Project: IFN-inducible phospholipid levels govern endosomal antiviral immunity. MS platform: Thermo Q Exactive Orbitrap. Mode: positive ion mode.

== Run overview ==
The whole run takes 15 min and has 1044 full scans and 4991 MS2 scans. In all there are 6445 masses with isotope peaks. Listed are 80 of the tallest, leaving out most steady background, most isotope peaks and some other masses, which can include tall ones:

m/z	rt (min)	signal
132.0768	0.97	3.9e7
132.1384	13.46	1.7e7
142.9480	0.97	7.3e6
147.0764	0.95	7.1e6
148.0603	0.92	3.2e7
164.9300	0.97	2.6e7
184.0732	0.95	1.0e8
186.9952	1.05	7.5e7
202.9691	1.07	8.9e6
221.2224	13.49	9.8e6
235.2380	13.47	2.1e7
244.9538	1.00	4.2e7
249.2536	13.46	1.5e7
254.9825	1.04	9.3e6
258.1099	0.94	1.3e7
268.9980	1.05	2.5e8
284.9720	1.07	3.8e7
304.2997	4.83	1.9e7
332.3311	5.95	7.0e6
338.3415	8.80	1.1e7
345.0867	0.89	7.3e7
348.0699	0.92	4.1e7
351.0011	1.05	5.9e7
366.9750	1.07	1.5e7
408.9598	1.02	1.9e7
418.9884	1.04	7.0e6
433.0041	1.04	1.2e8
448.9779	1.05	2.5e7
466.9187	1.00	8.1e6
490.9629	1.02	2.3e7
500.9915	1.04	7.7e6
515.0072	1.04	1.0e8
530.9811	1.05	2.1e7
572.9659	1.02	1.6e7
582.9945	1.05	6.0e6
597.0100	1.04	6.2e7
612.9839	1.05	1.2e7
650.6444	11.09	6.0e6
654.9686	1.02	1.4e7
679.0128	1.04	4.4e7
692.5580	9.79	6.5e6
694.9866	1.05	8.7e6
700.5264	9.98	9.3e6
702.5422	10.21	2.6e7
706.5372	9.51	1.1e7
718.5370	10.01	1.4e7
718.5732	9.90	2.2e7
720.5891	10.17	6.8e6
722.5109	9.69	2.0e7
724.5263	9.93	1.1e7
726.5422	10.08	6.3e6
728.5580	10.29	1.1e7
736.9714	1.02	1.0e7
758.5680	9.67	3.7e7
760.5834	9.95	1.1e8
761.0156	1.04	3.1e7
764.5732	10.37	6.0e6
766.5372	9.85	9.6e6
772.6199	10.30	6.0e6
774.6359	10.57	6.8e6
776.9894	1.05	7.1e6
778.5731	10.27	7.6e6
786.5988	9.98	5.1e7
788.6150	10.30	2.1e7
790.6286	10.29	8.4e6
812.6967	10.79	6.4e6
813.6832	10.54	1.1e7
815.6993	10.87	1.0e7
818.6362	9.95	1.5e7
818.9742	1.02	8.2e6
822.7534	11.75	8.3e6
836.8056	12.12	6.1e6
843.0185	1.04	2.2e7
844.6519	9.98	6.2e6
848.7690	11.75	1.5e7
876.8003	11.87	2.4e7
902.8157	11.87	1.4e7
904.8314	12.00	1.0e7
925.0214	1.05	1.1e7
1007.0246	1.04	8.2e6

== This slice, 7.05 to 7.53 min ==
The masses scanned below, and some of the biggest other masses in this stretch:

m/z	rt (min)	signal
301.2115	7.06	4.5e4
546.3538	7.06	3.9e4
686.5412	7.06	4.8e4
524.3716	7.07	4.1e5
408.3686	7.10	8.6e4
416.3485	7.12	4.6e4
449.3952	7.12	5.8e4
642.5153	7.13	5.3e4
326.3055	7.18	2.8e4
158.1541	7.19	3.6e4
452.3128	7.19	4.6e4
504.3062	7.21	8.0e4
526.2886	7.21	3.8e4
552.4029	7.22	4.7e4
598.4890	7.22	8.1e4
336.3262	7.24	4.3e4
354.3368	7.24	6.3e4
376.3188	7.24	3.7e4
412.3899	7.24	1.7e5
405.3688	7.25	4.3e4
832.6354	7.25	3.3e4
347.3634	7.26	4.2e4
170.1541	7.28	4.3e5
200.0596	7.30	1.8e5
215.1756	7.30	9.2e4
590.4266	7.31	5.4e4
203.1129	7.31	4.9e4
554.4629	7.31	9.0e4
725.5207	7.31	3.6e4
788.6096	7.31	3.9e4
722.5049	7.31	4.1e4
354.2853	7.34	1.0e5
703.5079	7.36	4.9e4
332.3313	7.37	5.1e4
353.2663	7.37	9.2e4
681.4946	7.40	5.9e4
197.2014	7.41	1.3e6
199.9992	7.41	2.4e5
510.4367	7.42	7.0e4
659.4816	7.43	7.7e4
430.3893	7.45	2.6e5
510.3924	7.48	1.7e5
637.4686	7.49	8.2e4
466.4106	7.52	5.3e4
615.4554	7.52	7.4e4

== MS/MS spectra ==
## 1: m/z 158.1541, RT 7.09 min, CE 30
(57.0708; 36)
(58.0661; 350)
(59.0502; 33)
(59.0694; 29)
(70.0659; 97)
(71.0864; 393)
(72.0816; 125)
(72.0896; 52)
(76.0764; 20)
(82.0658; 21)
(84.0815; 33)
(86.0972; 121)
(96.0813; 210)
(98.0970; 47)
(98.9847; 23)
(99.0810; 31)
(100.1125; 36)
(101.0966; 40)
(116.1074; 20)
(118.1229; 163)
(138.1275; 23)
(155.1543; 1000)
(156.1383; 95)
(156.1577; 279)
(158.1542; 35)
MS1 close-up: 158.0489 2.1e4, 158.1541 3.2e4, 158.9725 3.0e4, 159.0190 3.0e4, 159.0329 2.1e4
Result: Likely formula C9H19NO ([M+H]+, ion C9H20NO+). Confidence 0.76. The spectrum may be mixed.

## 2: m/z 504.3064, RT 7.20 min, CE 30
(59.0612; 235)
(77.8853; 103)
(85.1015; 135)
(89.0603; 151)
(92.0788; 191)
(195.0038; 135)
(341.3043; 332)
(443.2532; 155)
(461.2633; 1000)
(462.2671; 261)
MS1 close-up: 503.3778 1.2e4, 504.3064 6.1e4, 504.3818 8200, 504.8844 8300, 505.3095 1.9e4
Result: Ion formula C23H48NNaO7P+; adduct and structure open. A better scan would help confirm this.

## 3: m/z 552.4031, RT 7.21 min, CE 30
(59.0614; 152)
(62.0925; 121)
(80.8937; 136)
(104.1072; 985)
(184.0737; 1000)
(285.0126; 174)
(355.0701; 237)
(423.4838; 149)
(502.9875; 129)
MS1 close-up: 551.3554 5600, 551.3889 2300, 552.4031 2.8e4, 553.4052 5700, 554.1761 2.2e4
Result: Assigned ions: 184.0737 C5H15NO4P+, 104.1072 C5H14NO+. lysophosphatidylcholine; LPC 20:0; C28H58NO7P; [M+H]+.

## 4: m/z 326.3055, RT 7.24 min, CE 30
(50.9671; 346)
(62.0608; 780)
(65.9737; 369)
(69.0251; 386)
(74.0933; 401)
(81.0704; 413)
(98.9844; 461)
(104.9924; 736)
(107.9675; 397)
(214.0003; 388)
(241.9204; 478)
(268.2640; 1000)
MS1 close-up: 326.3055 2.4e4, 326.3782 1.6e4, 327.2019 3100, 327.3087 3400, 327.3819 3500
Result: Assigned ions: 268.2640 C17H34NO+, 81.0704 C6H9+, 62.0608 C2H8NO+. Fragments are those of a N-acylethanolamine. Mass fits NAE 18:1, C20H39NO2, as [M+H]+.

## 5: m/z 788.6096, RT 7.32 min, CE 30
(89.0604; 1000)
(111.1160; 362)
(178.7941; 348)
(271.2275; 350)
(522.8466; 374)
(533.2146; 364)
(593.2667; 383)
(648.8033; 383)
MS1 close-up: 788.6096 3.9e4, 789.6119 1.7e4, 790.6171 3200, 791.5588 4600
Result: Fragment formulas: 271.2275 C16H31O3+, 89.0604 C4H9O2+. Best ion formula, uncertain: C40H86NO13+. Some main peaks are unassigned, so the spectrum may be mixed.

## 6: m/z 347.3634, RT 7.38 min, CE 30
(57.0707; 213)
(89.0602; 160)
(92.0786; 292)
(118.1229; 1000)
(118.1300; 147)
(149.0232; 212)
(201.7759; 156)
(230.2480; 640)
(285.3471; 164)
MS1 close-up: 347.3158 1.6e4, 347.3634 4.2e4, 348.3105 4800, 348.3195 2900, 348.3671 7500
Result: Low-mass fragments fit 118.1229 C6H16NO+, 89.0602 C4H9O2+. Often a marker: 89.0602 (polyethylene glycol unit); isomers are possible.

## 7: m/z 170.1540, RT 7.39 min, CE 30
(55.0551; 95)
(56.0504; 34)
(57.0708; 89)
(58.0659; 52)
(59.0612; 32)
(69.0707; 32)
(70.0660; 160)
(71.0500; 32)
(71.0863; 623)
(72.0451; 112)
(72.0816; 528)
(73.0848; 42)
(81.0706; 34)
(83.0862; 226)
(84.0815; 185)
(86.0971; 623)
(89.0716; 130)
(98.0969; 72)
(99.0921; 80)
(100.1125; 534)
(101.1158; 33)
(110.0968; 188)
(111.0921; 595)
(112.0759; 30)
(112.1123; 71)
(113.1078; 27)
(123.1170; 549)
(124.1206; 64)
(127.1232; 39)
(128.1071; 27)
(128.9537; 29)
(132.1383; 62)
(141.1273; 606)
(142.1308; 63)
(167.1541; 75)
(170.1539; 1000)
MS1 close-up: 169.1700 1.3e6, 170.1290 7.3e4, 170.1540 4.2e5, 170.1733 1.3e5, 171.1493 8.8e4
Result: Peaks explained: 141.1273 C9H17O+, 86.0971 C5H12N+, 71.0863 C5H11+. Likely formula C10H19NO ([M+H]+, ion C10H20NO+). Confidence 0.84.

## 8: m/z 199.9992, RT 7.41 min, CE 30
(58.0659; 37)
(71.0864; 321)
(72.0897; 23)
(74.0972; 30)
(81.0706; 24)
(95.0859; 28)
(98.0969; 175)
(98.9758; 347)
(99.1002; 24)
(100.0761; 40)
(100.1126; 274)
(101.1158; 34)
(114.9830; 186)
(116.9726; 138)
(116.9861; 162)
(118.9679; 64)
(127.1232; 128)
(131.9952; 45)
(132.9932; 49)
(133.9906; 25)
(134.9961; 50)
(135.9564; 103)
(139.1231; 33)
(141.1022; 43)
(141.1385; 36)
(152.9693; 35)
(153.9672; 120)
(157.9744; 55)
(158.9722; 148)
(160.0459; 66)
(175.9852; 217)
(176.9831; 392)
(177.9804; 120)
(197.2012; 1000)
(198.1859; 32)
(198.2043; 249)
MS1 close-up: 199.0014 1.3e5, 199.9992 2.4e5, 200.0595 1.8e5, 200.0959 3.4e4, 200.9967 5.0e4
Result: No confident match or formula. The spectrum may be mixed.

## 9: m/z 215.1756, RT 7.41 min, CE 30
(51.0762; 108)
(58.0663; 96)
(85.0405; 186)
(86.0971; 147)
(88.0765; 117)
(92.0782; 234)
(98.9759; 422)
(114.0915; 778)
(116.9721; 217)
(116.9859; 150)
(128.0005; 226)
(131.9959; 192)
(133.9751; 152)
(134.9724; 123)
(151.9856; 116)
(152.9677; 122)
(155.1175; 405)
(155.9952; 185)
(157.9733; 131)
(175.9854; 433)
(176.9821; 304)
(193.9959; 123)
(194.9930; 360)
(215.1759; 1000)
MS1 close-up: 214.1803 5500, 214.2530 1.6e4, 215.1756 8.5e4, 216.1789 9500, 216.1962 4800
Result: Best ion formula, uncertain: C11H23N2O2+. This spectrum alone may not be enough to confirm it. Some main peaks are unassigned, so the spectrum may be mixed.

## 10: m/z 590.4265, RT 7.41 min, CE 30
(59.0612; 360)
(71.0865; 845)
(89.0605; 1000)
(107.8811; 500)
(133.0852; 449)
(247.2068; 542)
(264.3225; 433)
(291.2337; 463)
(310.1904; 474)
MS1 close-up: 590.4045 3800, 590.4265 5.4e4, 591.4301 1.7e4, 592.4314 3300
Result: [M+NH4]+ of C31H56O9; best candidate, uncertain: CCCCCCCCCc1ccc(OCCOCCOCCOCCOCCOCCOCCOCCO)cc1. Confidence 0.52.
Possible structures for C31H56O9 [M+NH4]+ (probability):
- 0.52 CCCCCCCCCc1ccc(OCCOCCOCCOCCOCCOCCOCCOCCO)cc1
- 0.48 other

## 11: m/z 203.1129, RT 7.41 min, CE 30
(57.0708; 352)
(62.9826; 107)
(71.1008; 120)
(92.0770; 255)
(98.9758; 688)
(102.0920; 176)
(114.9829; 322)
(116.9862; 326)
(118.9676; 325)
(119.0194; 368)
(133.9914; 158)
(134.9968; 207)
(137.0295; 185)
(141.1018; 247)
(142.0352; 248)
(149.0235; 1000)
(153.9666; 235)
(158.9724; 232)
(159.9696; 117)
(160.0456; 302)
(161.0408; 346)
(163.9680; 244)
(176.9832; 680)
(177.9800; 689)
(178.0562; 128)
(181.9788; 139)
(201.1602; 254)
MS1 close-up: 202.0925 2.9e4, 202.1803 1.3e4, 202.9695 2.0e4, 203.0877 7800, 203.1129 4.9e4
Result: Low-mass fragments fit 102.0920 C5H12NO+. The spectrum may be mixed.

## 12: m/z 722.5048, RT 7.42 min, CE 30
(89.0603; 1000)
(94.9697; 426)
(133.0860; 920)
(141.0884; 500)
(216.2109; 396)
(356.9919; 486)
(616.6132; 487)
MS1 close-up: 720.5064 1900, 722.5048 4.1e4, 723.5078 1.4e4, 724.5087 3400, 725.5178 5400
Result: Fragment formulas: 133.0860 C6H13O3+, 89.0603 C4H9O2+. Best ion formula, uncertain: C37H72NO12+.

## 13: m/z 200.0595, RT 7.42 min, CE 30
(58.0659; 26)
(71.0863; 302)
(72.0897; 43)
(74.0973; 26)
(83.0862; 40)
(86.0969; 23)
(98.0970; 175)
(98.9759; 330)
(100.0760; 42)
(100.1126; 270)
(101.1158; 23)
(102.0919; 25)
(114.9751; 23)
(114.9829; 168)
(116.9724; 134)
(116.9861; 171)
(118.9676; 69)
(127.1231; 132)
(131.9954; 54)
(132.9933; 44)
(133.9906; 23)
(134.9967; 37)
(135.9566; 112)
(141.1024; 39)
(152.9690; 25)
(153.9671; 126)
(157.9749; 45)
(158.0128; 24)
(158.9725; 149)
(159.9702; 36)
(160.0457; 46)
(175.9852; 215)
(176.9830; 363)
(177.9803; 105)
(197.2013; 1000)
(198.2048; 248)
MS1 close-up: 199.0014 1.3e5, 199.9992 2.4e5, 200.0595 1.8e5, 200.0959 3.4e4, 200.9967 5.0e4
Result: Low-mass fragments fit 71.0863 C5H11+. The spectrum may be mixed.

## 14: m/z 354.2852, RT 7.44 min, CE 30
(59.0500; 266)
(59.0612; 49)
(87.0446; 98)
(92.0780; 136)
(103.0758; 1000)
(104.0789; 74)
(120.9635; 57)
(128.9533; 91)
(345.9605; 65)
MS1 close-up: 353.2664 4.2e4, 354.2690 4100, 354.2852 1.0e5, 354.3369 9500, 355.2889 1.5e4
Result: Likely formula C17H36O6 ([M+NH4]+, ion C17H40NO6+). Confidence 0.88. Class: Organooxygen compounds. A better scan would help confirm this.
Possible structures for C17H36O6 [M+NH4]+ (probability):
- 0.38 CCCCOCCOCCOCOCCOCCOCCCC
- 0.62 other

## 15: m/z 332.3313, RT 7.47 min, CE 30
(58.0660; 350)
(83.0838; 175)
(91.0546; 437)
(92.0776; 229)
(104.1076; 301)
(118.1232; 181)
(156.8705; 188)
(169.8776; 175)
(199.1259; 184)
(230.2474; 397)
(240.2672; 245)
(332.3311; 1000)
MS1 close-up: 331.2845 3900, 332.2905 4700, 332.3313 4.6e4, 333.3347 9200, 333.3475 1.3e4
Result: [M]+ of C23H42N; probably Benzyl-dimethyl-tetradecylammonium, CCCCCCCCCCCCCC[N+](C)(C)Cc1ccccc1 or a near isomer.

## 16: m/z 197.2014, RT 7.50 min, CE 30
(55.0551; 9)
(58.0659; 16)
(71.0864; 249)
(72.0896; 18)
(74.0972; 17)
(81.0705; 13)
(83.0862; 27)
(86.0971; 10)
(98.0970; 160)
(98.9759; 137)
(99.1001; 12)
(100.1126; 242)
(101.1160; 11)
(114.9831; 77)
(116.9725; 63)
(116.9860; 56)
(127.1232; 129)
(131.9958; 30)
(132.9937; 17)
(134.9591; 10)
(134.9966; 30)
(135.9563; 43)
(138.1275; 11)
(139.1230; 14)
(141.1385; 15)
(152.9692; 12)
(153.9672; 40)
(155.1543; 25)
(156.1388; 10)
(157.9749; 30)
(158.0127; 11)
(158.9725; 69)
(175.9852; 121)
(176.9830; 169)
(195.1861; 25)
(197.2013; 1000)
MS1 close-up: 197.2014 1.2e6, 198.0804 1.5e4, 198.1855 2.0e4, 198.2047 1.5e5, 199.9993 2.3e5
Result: Low-mass fragments fit 127.1232 C7H15N2+, 100.1126 C6H14N+, 98.0970 C6H12N+, 83.0862 C6H11+, 71.0864 C5H11+.

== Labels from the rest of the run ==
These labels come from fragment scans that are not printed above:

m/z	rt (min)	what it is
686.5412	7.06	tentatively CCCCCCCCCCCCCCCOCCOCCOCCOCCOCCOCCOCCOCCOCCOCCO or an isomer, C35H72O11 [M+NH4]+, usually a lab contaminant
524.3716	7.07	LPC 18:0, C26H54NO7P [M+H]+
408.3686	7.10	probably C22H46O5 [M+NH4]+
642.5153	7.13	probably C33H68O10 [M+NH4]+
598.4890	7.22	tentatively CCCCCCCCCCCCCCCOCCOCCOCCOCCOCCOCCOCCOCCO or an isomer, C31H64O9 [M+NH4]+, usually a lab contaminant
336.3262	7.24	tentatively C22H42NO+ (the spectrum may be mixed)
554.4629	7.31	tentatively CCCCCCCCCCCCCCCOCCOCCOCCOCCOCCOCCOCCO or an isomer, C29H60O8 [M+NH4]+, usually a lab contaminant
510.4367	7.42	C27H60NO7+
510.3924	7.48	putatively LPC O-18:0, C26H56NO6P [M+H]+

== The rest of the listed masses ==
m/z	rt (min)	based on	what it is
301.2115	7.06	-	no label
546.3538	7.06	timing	probably [M+Na]+ of the molecule that gives 524.3716 (LPC 18:0)
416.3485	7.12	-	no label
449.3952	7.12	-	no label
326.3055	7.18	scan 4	NAE 18:1, C20H39NO2 [M+H]+
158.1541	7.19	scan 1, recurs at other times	probably C9H19NO [M+H]+ (the spectrum may be mixed) (perhaps background, or a peak's tail)
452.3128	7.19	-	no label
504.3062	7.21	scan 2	probably C23H48NNaO7P+
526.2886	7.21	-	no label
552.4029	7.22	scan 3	LPC 20:0, C28H58NO7P [M+H]+
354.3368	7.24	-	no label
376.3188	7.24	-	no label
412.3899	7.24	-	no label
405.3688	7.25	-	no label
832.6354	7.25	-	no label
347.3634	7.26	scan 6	no label
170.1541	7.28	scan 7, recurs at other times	probably C10H19NO [M+H]+ (perhaps background, or a peak's tail)
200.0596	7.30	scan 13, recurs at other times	no label (perhaps background, or a peak's tail)
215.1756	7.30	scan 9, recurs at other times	tentatively C11H23N2O2+ (the spectrum may be mixed) (perhaps background, or a peak's tail)
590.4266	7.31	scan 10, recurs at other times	tentatively CCCCCCCCCc1ccc(OCCOCCOCCOCCOCCOCCOCCOCCO)cc1, C31H56O9 [M+NH4]+, usually a lab contaminant (perhaps background, or a peak's tail)
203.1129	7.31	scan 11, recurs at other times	no label (perhaps background, or a peak's tail)
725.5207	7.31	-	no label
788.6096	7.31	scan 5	tentatively C40H86NO13+ (the spectrum may be mixed)
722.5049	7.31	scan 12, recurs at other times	tentatively C37H72NO12+ (perhaps background, or a peak's tail)
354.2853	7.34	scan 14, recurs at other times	probably C17H36O6 [M+NH4]+ (perhaps background, or a peak's tail)
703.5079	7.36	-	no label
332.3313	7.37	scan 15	likely Benzyl-dimethyl-tetradecylammonium or an isomer, C23H42N [M]+, usually a lab contaminant
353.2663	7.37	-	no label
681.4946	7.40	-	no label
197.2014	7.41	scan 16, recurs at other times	no label (perhaps background, or a peak's tail)
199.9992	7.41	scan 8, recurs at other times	no label (perhaps background, or a peak's tail)
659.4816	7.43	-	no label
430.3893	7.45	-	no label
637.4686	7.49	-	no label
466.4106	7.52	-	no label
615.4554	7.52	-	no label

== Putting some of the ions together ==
- At 7.07 min, 2 masses probably come from one molecule, LPC 18:0 (C26H54NO7P): 524.3716 [M+H]+ and 546.3538 [M+Na]+.